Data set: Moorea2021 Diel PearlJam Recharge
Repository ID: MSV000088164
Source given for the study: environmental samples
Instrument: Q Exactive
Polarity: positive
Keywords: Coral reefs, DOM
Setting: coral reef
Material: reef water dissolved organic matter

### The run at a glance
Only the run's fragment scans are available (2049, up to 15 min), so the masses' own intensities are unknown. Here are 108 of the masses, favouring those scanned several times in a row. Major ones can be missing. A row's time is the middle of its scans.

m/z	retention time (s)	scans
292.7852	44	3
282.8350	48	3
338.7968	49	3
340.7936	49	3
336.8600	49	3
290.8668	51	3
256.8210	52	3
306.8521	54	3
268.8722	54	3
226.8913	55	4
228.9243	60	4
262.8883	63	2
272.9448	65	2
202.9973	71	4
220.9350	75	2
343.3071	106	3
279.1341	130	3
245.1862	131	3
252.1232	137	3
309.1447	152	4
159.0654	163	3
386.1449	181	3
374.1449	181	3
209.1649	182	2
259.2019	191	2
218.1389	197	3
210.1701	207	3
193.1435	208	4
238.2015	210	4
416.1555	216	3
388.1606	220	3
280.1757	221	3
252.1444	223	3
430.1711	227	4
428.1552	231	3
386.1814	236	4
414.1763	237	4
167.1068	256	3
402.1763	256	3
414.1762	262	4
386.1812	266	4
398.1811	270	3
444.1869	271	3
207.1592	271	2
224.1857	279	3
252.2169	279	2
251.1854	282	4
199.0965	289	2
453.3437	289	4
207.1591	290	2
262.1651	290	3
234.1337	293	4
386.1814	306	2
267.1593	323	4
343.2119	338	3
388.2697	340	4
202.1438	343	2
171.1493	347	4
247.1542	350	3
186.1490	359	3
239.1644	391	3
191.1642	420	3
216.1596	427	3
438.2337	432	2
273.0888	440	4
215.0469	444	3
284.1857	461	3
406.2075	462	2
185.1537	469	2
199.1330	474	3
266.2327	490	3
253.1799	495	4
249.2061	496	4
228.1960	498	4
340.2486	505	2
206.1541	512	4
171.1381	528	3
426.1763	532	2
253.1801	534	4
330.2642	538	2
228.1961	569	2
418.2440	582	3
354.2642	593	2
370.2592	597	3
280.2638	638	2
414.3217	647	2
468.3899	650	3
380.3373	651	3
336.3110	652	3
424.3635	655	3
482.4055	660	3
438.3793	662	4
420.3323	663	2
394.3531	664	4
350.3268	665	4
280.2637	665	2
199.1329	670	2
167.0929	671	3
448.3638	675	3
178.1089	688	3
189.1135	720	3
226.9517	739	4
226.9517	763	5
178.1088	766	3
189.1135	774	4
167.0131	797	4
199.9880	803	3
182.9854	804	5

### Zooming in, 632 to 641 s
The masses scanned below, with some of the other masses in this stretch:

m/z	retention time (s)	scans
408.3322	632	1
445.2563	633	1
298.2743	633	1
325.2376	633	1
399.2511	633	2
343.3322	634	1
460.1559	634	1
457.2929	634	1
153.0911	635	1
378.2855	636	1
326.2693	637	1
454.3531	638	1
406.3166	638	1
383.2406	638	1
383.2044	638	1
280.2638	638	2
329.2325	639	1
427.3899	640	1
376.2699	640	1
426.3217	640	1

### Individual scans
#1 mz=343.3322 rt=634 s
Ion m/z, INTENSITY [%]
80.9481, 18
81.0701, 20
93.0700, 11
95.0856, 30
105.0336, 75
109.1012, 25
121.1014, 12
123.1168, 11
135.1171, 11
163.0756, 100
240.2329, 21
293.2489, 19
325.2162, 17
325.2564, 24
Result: Tentative composition C20H43N2O2+. This spectrum alone may not be enough to confirm it.

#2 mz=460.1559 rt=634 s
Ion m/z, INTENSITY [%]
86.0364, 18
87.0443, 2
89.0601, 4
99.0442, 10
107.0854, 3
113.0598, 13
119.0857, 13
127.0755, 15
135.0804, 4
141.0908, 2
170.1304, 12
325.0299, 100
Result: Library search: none. No confident formula. Small ions: 127.0755 C7H11O2+, 119.0857 C9H11+, 113.0598 C6H9O2+, 99.0442 C5H7O2+.

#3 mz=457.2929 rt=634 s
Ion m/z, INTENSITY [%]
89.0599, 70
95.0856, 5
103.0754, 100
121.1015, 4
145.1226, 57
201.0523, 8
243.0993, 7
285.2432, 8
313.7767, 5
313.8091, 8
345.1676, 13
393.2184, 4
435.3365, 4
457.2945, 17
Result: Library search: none. Formula candidates: C21H46O8P+ 0.56; C26H42NaO5+ 0.13. Top candidate: [M+H]+ of C21H45O8P. Assuming C21H46O8P+: peaks explained: 345.1676 C13H30O8P+, 285.2432 C17H33O3+, 243.0993 C8H20O6P+, 201.0523 C5H14O6P+, 145.1226 C8H17O2+, 121.1015 C9H13+, 103.0754 C5H11O2+, 95.0856 C7H11+, 89.0599 C4H9O2+.

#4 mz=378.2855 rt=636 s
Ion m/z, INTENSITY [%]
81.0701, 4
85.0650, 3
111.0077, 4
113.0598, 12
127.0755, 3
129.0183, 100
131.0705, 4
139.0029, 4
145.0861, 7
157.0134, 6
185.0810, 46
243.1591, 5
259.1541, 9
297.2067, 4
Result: Likely formula C19H36O6 ([M+NH4]+, ion C19H40NO6+).
Peak assignments:
- 81.0701 C6H9+
- 111.0077 C5H3O3+
- 113.0598 C6H9O2+
- 129.0183 C5H5O4+
- 131.0705 C6H11O3+
- 145.0861 C7H13O3+
- 185.0810 C9H13O4+
- 297.2067 C17H29O4+

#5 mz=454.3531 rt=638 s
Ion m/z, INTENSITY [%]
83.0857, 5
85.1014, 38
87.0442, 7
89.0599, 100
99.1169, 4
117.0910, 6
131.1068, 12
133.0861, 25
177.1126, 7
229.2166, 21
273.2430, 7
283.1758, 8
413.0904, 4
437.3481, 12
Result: Tentative composition C26H48NO5+. This scan alone may not settle the call.
Peak assignments:
- 83.0857 C6H11+
- 85.1014 C6H13+
- 87.0442 C4H7O2+
- 99.1169 C7H15+
- 117.0910 C6H13O2+
- 131.1068 C7H15O2+
- 229.2166 C14H29O2+
- 273.2430 C16H33O3+

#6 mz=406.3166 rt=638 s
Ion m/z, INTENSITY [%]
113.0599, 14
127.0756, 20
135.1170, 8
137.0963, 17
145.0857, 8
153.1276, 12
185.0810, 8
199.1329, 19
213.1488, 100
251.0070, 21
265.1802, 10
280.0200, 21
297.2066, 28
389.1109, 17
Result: Tentative composition C21H44NO6+.
Peak assignments:
- 113.0599 C6H9O2+
- 127.0756 C7H11O2+
- 135.1170 C10H15+
- 137.0963 C9H13O+
- 145.0857 C7H13O3+
- 153.1276 C10H17O+
- 185.0810 C9H13O4+
- 199.1329 C11H19O3+
- 213.1488 C12H21O3+

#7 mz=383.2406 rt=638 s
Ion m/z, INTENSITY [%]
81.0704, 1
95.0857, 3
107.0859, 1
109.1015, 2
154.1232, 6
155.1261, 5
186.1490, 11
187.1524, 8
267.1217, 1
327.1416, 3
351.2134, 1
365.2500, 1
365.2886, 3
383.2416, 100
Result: Elutes with scan 4, and the two masses fit one molecule, C19H36O6, as [M+NH4]+ there and [M+Na]+ here. So this ion is probably C19H36NaO6+.

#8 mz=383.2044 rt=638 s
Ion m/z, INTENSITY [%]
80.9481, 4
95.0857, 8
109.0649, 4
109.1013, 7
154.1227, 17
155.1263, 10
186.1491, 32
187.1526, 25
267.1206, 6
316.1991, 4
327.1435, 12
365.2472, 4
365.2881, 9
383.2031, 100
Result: The ion is C18H32NaO7+. This ion alone may not settle the call.

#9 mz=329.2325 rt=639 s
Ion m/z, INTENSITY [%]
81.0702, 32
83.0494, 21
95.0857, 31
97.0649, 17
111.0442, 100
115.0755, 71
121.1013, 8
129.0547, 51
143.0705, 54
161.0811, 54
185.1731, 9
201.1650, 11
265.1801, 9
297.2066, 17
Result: Likely formula C18H32O5 ([M+H]+, ion C18H33O5+).
Peak assignments:
- 81.0702 C6H9+
- 83.0494 C5H7O+
- 95.0857 C7H11+
- 97.0649 C6H9O+
- 111.0442 C6H7O2+
- 115.0755 C6H11O2+
- 121.1013 C9H13+
- 129.0547 C6H9O3+
- 143.0705 C7H11O3+
- 161.0811 C7H13O4+
- 201.1650 C15H21+
- 265.1801 C16H25O3+
- 297.2066 C17H29O4+ (CH4O lost)

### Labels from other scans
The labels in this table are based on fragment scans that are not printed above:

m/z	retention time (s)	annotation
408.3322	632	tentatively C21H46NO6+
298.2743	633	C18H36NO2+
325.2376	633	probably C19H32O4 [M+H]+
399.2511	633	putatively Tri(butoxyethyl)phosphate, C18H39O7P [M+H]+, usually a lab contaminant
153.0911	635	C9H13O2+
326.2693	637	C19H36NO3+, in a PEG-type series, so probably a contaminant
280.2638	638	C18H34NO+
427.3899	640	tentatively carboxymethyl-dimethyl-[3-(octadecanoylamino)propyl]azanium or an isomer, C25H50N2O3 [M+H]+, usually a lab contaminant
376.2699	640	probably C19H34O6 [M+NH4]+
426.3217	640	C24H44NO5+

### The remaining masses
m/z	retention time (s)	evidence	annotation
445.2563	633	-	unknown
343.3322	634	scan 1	tentatively C20H43N2O2+
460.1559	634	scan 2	unknown
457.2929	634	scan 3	unknown
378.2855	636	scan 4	probably C19H36O6 [M+NH4]+
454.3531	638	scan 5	tentatively C26H48NO5+
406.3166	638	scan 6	tentatively C21H44NO6+
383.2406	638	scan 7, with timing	probably [M+Na]+ of the molecule that gives 378.2855 (C19H36O6)
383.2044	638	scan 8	probably C18H32NaO7+
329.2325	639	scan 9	probably C18H32O5 [M+H]+

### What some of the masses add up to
- At 636 s, 2 masses probably come from one molecule, C19H36O6: 378.2855 [M+NH4]+ and 383.2406 [M+Na]+.